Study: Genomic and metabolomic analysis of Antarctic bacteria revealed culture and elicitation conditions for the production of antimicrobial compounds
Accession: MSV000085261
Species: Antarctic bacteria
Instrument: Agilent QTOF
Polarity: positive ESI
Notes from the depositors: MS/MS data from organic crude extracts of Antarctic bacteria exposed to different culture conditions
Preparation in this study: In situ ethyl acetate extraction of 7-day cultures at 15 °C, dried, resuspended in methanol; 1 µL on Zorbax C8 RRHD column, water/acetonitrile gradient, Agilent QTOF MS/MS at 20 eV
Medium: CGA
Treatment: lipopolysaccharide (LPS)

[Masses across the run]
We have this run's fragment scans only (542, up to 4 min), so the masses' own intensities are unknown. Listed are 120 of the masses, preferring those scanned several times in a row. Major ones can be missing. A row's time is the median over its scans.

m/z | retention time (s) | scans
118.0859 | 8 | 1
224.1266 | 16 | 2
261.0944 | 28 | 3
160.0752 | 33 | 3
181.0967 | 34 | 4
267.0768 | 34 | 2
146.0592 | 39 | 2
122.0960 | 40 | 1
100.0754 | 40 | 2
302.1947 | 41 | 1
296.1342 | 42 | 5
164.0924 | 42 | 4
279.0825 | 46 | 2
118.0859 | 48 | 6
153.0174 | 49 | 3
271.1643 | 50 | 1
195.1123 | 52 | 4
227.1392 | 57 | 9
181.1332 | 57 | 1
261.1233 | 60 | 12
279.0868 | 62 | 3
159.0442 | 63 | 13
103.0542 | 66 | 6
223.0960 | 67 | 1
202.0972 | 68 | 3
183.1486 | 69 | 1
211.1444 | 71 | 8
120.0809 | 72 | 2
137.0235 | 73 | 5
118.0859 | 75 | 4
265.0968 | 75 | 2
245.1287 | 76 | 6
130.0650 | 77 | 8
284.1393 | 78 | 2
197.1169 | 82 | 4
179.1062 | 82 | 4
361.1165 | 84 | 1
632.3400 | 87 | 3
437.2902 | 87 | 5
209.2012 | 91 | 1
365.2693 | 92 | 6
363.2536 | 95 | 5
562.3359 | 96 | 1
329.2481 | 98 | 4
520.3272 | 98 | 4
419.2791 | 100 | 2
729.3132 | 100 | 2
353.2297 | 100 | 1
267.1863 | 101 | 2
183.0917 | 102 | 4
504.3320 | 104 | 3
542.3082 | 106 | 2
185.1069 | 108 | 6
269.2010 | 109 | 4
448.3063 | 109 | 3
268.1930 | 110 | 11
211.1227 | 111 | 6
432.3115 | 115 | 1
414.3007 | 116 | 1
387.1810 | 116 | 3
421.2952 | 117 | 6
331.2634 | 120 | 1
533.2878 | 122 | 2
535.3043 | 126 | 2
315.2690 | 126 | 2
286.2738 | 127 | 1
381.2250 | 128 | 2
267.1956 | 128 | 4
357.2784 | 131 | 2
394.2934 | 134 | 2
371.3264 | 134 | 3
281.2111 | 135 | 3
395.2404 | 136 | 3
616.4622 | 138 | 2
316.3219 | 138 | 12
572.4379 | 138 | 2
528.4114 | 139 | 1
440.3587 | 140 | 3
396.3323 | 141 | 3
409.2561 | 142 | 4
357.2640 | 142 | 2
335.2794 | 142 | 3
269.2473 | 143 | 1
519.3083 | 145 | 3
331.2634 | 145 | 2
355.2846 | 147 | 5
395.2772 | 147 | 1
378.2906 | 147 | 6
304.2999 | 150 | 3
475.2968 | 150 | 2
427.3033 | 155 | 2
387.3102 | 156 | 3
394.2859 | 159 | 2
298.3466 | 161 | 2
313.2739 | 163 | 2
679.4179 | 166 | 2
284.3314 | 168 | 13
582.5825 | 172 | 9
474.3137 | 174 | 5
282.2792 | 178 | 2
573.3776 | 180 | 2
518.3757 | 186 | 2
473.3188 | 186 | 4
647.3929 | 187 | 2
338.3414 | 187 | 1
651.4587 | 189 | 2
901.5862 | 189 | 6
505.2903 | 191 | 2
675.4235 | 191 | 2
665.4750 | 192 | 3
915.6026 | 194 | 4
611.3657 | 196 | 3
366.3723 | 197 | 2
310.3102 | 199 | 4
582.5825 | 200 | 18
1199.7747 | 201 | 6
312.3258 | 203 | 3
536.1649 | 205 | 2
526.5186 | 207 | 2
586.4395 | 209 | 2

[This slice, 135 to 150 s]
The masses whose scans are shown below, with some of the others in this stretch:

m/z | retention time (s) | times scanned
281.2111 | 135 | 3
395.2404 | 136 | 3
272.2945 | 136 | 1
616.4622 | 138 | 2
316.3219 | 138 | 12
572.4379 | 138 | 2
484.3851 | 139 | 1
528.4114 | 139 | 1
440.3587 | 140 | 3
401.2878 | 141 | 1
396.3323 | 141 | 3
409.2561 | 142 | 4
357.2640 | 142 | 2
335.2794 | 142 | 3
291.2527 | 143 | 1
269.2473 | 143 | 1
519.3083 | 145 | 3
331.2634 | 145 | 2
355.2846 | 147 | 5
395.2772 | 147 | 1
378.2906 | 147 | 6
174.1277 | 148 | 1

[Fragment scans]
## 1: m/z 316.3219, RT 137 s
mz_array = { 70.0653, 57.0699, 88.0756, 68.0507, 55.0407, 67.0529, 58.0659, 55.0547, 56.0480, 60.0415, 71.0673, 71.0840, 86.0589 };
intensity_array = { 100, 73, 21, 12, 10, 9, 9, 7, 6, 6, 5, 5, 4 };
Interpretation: Tentatively 2-[2-hydroxyethyl(pentadecyl)amino]ethanol, CCCCCCCCCCCCCCCN(CCO)CCO or a related isomer (C19H41NO2, [M+H]+).
Assigned peaks: 88.0756: C4H10NO+ | 86.0589: C4H8NO+ | 71.0840: C5H11+ | 70.0653: C4H8N+ | 68.0507: C4H6N+ | 67.0529: C5H7+ | 58.0659: C3H8N+ | 57.0699: C4H9+ | 56.0480: C3H6N+ | 55.0547: C4H7+

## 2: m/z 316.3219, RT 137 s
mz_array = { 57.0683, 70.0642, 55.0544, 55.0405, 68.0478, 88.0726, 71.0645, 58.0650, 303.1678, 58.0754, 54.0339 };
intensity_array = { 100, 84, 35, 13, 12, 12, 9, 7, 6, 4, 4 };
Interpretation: Tentatively 2-[2-hydroxyethyl(pentadecyl)amino]ethanol, CCCCCCCCCCCCCCCN(CCO)CCO or a related isomer (C19H41NO2, [M+H]+). Class: Organonitrogen compounds.
Assigned peaks: 70.0642: C4H8N+ | 68.0478: C4H6N+ | 58.0650: C3H8N+ | 57.0683: C4H9+ | 55.0544: C4H7+ | 54.0339: C3H4N+

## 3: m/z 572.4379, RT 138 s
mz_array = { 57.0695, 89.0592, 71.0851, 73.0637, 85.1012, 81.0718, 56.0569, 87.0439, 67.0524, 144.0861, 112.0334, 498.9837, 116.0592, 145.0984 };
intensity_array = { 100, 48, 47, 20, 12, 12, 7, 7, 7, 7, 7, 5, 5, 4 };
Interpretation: Tentatively CCCCCCCCCCOCCOCCOCCOCCOCCOCCOCCOCCOCCO or a related isomer (C28H58O10, [M+NH4]+). Class: Organooxygen compounds.
Assigned peaks: 89.0592: C4H9O2+ | 87.0439: C4H7O2+ | 85.1012: C6H13+ | 73.0637: C4H9O+ | 71.0851: C5H11+ | 67.0524: C5H7+ | 57.0695: C4H9+

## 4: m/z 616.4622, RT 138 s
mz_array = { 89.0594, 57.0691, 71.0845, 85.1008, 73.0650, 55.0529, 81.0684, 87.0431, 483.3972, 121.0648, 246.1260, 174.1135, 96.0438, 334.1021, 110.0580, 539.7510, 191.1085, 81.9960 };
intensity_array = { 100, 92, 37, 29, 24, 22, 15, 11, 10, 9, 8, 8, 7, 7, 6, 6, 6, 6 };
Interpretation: Likely formula C30H62O11 ([M+NH4]+, ion C30H66NO11+). Class: Organooxygen compounds.
Structure candidates for C30H62O11 [M+NH4]+, most likely first: CCCCCCCCCCOCCOCCOCCOCCOCCOCCOCCOCCOCCOCCO 49% | something else 51%
Assigned peaks: 174.1135: C8H16NO3+ | 121.0648: C8H9O+ | 89.0594: C4H9O2+ | 87.0431: C4H7O2+ | 85.1008: C6H13+ | 81.0684: C6H9+ | 73.0650: C4H9O+ | 71.0845: C5H11+ | 57.0691: C4H9+ | 55.0529: C4H7+

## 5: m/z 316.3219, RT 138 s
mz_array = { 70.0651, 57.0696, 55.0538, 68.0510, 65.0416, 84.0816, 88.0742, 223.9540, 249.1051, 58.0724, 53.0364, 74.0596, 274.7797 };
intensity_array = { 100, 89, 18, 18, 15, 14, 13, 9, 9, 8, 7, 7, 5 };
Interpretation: Tentatively 2-[2-hydroxyethyl(pentadecyl)amino]ethanol, CCCCCCCCCCCCCCCN(CCO)CCO or a related isomer (C19H41NO2, [M+H]+).
Assigned peaks: 88.0742: C4H10NO+ | 84.0816: C5H10N+ | 74.0596: C3H8NO+ | 70.0651: C4H8N+ | 57.0696: C4H9+ | 55.0538: C4H7+

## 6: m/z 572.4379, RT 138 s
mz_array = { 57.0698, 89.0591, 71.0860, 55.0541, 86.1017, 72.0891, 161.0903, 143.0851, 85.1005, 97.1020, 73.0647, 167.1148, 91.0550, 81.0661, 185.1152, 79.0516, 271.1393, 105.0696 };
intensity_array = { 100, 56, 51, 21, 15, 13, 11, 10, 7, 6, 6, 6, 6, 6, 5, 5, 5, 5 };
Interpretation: Tentatively CCCCCCCCCCOCCOCCOCCOCCOCCOCCOCCOCCOCCO or a related isomer (C28H58O10, [M+NH4]+). Class: Organooxygen compounds.
Assigned peaks: 271.1393: C10H23O8+ | 185.1152: C10H17O3+ | 143.0851: C11H11+ | 105.0696: C8H9+ | 97.1020: C7H13+ | 91.0550: C7H7+ | 89.0591: C4H9O2+ | 85.1005: C6H13+ | 73.0647: C4H9O+ | 71.0860: C5H11+ | 57.0698: C4H9+ | 55.0541: C4H7+

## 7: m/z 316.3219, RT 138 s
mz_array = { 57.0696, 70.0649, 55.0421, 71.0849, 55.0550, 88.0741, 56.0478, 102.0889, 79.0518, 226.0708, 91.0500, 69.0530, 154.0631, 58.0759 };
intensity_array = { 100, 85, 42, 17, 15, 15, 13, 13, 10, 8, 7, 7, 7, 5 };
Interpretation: Tentatively 2-[2-hydroxyethyl(pentadecyl)amino]ethanol, CCCCCCCCCCCCCCCN(CCO)CCO or a related isomer (C19H41NO2, [M+H]+). Class: Organonitrogen compounds.
Assigned peaks: 88.0741: C4H10NO+ | 71.0849: C5H11+ | 70.0649: C4H8N+ | 57.0696: C4H9+ | 55.0550: C4H7+

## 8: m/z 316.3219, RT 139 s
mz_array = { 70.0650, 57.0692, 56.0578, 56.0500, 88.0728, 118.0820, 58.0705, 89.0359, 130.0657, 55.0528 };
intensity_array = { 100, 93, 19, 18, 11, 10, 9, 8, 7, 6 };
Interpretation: Tentatively 2-[2-hydroxyethyl(pentadecyl)amino]ethanol, CCCCCCCCCCCCCCCN(CCO)CCO or a related isomer (C19H41NO2, [M+H]+). Class: Organonitrogen compounds.
Assigned peaks: 70.0650: C4H8N+ | 57.0692: C4H9+ | 56.0500: C3H6N+ | 55.0528: C4H7+

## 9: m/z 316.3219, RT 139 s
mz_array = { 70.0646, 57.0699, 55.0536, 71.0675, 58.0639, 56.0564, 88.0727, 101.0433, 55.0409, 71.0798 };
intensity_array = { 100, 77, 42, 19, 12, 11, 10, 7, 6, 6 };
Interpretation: Tentatively 2-[2-hydroxyethyl(pentadecyl)amino]ethanol, CCCCCCCCCCCCCCCN(CCO)CCO or a related isomer (C19H41NO2, [M+H]+). Class: Organonitrogen compounds.
Assigned peaks: 70.0646: C4H8N+ | 58.0639: C3H8N+ | 57.0699: C4H9+ | 55.0536: C4H7+

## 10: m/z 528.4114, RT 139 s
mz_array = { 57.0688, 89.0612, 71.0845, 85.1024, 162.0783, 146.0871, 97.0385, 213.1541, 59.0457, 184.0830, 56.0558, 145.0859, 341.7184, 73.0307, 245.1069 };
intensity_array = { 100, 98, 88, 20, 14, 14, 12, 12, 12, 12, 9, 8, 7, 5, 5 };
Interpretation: Tentatively CCCCCCCCCCOCCOCCOCCOCCOCCOCCOCCOCCO or a related isomer (C26H54O9, [M+NH4]+). A better scan would help confirm this.
Assigned peaks: 145.0859: C7H13O3+ | 85.1024: C6H13+ | 71.0845: C5H11+ | 57.0688: C4H9+

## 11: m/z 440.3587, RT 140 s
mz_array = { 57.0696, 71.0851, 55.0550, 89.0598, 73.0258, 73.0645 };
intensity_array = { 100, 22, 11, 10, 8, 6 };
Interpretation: Likely formula C22H46O7 ([M+NH4]+, ion C22H50NO7+). Class: Organooxygen compounds.
Structure candidates for C22H46O7 [M+NH4]+, most likely first: CCCCCCCCCCOCCOCCOCCOCCOCCOCCO 50% | something else 50%
Assigned peaks: 89.0598: C4H9O2+ | 73.0645: C4H9O+ | 71.0851: C5H11+ | 57.0696: C4H9+ | 55.0550: C4H7+

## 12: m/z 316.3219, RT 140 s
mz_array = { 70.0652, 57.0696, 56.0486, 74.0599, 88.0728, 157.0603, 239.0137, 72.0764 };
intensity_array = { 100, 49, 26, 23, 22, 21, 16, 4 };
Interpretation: Likely formula C19H41NO2 ([M+H]+, ion C19H42NO2+).
Structure candidates for C19H41NO2 [M+H]+, most likely first: 2-[2-hydroxyethyl(pentadecyl)amino]ethanol, CCCCCCCCCCCCCCCN(CCO)CCO 33% | something else 67%
Assigned peaks: 74.0599: C3H8NO+ | 70.0652: C4H8N+ | 57.0696: C4H9+ | 56.0486: C3H6N+

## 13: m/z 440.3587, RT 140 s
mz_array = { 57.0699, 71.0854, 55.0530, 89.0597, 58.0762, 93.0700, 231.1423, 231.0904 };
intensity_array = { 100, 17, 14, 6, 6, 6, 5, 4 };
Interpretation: Likely formula C22H46O7 ([M+NH4]+, ion C22H50NO7+). Class: Organooxygen compounds.
Structure candidates for C22H46O7 [M+NH4]+, most likely first: CCCCCCCCCCOCCOCCOCCOCCOCCOCCO 50% | something else 50%
Assigned peaks: 93.0700: C7H9+ | 89.0597: C4H9O2+ | 71.0854: C5H11+ | 57.0699: C4H9+ | 55.0530: C4H7+

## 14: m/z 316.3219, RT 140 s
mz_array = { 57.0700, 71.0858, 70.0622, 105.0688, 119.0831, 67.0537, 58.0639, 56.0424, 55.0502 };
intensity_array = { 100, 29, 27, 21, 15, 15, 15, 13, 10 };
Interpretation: The ion is C19H42NO2+. A better scan would help confirm this.
Assigned peaks: 71.0858: C5H11+ | 67.0537: C5H7+ | 57.0700: C4H9+

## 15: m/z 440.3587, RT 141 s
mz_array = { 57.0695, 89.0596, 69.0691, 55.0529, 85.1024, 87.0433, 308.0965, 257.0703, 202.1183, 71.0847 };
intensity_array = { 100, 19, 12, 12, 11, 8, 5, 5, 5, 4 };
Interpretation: Likely formula C22H46O7 ([M+NH4]+, ion C22H50NO7+). Class: Organooxygen compounds.
Structure candidates for C22H46O7 [M+NH4]+, most likely first: CCCCCCCCCCOCCOCCOCCOCCOCCOCCO 50% | something else 50%
Assigned peaks: 89.0596: C4H9O2+ | 87.0433: C4H7O2+ | 85.1024: C6H13+ | 71.0847: C5H11+ | 69.0691: C5H9+ | 57.0695: C4H9+ | 55.0529: C4H7+

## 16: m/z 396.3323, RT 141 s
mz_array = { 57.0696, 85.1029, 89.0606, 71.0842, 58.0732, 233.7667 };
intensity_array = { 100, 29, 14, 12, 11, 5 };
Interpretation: Likely formula C20H42O6 ([M+NH4]+, ion C20H46NO6+). Class: Organooxygen compounds.
Structure candidates for C20H42O6 [M+NH4]+, most likely first: 2-[2-[2-[2-(2-decoxyethoxy)ethoxy]ethoxy]ethoxy]ethanol, CCCCCCCCCCOCCOCCOCCOCCOCCO 10% | something else 90%
Assigned peaks: 89.0606: C4H9O2+ | 71.0842: C5H11+ | 57.0696: C4H9+

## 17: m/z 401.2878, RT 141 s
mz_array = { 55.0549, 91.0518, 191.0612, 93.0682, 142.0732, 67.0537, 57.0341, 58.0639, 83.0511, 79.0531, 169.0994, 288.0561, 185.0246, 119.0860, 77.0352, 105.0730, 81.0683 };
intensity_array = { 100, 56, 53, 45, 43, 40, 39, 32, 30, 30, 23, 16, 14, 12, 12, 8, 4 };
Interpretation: Elutes with scan 16, and the two masses fit one molecule, C20H42O6, as [M+NH4]+ there and [M+Na]+ here. That would make the ion C20H42NaO6+.
Assigned peaks: 119.0860: C9H11+ | 67.0537: C5H7+ | 57.0341: C3H5O+ | 55.0549: C4H7+

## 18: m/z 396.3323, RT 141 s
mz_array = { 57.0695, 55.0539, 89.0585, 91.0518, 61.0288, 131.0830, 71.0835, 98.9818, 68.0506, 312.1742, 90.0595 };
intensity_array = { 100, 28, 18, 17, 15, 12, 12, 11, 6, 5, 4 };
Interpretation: Ion formula probably C20H46NO6+.
Structure candidates for C20H42O6 [M+NH4]+, most likely first: 2-[2-[2-[2-(2-decoxyethoxy)ethoxy]ethoxy]ethoxy]ethanol, CCCCCCCCCCOCCOCCOCCOCCOCCO 16% | CCCCC(CC)CCCOCCOCCOCCOCCOCCO 6% | CCCCCCC(C)CCOCCOCCOCCOCCOCCO 4% | something else 74%
Assigned peaks: 89.0585: C4H9O2+ | 61.0288: C2H5O2+ | 57.0695: C4H9+ | 55.0539: C4H7+

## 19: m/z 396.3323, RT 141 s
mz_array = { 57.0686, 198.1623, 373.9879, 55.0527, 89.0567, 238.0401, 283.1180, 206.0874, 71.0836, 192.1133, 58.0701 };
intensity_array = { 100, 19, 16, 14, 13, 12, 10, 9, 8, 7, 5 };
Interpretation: Likely formula C20H42O6 ([M+NH4]+, ion C20H46NO6+). A better scan would help confirm this.
Structure candidates for C20H42O6 [M+NH4]+, most likely first: 2-[2-[2-[2-(2-decoxyethoxy)ethoxy]ethoxy]ethoxy]ethanol, CCCCCCCCCCOCCOCCOCCOCCOCCO 27% | 2-[2-[12-[2-(2-hydroxyethoxy)ethoxy]dodecoxy]ethoxy]ethanol, OCCOCCOCCCCCCCCCCCCOCCOCCO 6% | something else 67%
Assigned peaks: 57.0686: C4H9+ | 55.0527: C4H7+

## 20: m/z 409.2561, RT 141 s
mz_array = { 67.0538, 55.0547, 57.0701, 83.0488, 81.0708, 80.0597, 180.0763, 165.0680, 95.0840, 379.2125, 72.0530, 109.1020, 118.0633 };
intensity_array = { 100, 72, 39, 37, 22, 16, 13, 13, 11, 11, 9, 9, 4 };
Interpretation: Formula candidates: C23H37O6+ 0.59. If right, neutral C23H36O6, [M+H]+. Under C23H37O6+: peaks explained: 379.2125 C21H31O6+, 165.0680 C13H9+, 109.1020 C8H13+, 95.0840 C7H11+, 83.0488 C5H7O+, 81.0708 C6H9+, 67.0538 C5H7+, 57.0701 C4H9+, 55.0547 C4H7+.

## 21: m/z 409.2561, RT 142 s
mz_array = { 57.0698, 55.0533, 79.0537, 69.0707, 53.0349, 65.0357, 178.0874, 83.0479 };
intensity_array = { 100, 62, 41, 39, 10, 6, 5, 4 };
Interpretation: Small ions: 69.0707 C5H9+, 57.0698 C4H9+, 55.0533 C4H7+.

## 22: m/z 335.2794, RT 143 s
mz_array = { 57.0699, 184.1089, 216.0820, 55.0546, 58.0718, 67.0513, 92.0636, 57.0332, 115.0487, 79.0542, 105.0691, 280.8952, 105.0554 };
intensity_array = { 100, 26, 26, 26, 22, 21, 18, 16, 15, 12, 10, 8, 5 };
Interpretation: Likely formula C18H38O5 ([M+H]+, ion C18H39O5+). Class: Organooxygen compounds. A better scan would help confirm this.
Structure candidates for C18H38O5 [M+H]+, most likely first: 2-[2-[2-(2-decoxyethoxy)ethoxy]ethoxy]ethanol, CCCCCCCCCCOCCOCCOCCOCCO 42% | 2-[2-[2-[2-(3-methylnonoxy)ethoxy]ethoxy]ethoxy]ethanol, CCCCCCC(C)CCOCCOCCOCCOCCO 5% | something else 53%
Assigned peaks: 105.0691: C8H9+ | 105.0554: C4H9O3+ | 79.0542: C6H7+ | 57.0699: C4H9+ | 57.0332: C3H5O+ | 55.0546: C4H7+

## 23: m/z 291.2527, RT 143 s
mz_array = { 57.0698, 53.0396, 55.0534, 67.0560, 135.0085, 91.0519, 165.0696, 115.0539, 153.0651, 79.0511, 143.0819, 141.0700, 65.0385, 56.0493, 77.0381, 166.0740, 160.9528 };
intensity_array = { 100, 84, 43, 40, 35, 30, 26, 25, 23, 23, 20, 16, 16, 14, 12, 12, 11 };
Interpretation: Ion formula probably C16H35O4+. A better scan would help confirm this.

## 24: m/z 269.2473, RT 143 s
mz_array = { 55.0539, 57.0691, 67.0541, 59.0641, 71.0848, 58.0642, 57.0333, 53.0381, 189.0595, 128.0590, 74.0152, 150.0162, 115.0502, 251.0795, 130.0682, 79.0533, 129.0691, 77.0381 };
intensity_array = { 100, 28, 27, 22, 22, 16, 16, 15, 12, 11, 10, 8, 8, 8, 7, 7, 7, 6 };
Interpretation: Likely formula C17H32O2 ([M+H]+, ion C17H33O2+).
Structure candidates for C17H34O3 [M+H-H2O]+, most likely first: methyl 11-hydroxyhexadecanoate, CCCCCC(O)CCCCCCCCCC(=O)OC 5% | methyl 9-hydroxyhexadecanoate, CCCCCCCC(O)CCCCCCCC(=O)OC 5% | something else 90%
Assigned peaks: 79.0533: C6H7+ | 77.0381: C6H5+ | 71.0848: C5H11+ | 67.0541: C5H7+ | 57.0691: C4H9+ | 57.0333: C3H5O+ | 55.0539: C4H7+ | 53.0381: C4H5+

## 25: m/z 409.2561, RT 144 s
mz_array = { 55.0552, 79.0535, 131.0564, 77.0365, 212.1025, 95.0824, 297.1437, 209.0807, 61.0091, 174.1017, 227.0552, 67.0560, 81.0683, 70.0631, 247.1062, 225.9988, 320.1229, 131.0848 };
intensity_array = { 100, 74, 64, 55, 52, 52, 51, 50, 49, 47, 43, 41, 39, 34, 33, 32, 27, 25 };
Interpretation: Ion formula probably C23H37O6+.

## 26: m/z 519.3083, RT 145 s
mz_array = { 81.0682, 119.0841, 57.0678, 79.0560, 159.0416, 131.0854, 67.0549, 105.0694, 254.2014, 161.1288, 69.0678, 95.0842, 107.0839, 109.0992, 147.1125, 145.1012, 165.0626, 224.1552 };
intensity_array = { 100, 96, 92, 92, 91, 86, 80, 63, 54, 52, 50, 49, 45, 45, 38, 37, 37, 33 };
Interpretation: Small ions: 145.1012 C11H13+, 131.0854 C10H11+, 67.0549 C5H7+.

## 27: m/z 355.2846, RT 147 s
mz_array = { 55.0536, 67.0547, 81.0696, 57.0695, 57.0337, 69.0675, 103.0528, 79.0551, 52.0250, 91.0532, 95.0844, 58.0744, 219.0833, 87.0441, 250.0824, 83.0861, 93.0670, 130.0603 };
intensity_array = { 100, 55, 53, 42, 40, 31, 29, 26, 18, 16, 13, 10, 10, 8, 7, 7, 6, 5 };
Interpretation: The ion is C21H39O4+.
Assigned peaks: 103.0528: C8H7+ | 95.0844: C7H11+ | 91.0532: C7H7+ | 87.0441: C4H7O2+ | 83.0861: C6H11+ | 81.0696: C6H9+ | 79.0551: C6H7+ | 67.0547: C5H7+ | 57.0695: C4H9+ | 57.0337: C3H5O+ | 55.0536: C4H7+

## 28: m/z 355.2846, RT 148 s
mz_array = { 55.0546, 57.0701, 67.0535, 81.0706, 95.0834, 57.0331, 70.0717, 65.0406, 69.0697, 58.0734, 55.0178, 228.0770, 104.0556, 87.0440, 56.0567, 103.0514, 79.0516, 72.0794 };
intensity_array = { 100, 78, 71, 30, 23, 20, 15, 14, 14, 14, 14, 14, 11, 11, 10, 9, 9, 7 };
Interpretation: The ion is C21H39O4+.
Assigned peaks: 87.0440: C4H7O2+ | 81.0706: C6H9+ | 69.0697: C5H9+ | 67.0535: C5H7+ | 57.0701: C4H9+ | 57.0331: C3H5O+ | 55.0546: C4H7+ | 55.0178: C3H3O+

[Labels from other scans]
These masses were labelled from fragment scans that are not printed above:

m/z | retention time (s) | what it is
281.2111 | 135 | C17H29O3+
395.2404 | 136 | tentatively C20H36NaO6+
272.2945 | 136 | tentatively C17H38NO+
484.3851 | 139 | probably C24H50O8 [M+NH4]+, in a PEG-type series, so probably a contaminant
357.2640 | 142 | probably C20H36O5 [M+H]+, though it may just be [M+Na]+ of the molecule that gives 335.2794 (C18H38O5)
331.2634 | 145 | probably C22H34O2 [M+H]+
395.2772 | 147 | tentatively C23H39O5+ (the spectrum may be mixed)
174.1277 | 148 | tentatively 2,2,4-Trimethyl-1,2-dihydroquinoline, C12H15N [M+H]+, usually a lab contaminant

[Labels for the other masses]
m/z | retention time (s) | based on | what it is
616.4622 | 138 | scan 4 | probably C30H62O11 [M+NH4]+, in a PEG-type series, so probably a contaminant
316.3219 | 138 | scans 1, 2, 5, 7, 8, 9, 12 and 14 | tentatively 2-[2-hydroxyethyl(pentadecyl)amino]ethanol or an isomer, C19H41NO2 [M+H]+, usually a lab contaminant
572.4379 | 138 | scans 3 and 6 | tentatively CCCCCCCCCCOCCOCCOCCOCCOCCOCCOCCOCCOCCO or an isomer, C28H58O10 [M+NH4]+, usually a lab contaminant
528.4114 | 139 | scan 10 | tentatively CCCCCCCCCCOCCOCCOCCOCCOCCOCCOCCOCCO or an isomer, C26H54O9 [M+NH4]+, usually a lab contaminant
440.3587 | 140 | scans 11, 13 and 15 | probably C22H46O7 [M+NH4]+, in a PEG-type series, so probably a contaminant
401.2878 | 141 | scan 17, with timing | probably [M+Na]+ of the molecule that gives 396.3323 (C20H42O6), in a PEG-type series, so probably a contaminant
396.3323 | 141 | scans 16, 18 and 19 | probably C20H42O6 [M+NH4]+, in a PEG-type series, so probably a contaminant
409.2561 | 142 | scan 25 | tentatively C23H37O6+
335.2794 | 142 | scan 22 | probably C18H38O5 [M+H]+
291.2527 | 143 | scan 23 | tentatively C16H35O4+
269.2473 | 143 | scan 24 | probably C17H32O2 [M+H]+
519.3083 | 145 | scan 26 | unknown
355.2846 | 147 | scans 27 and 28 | C21H39O4+
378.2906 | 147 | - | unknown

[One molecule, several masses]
- At 141 s, 2 masses probably come from one molecule, C20H42O6, in a PEG-type series, so probably a contaminant: 396.3323 [M+NH4]+ and 401.2878 [M+Na]+.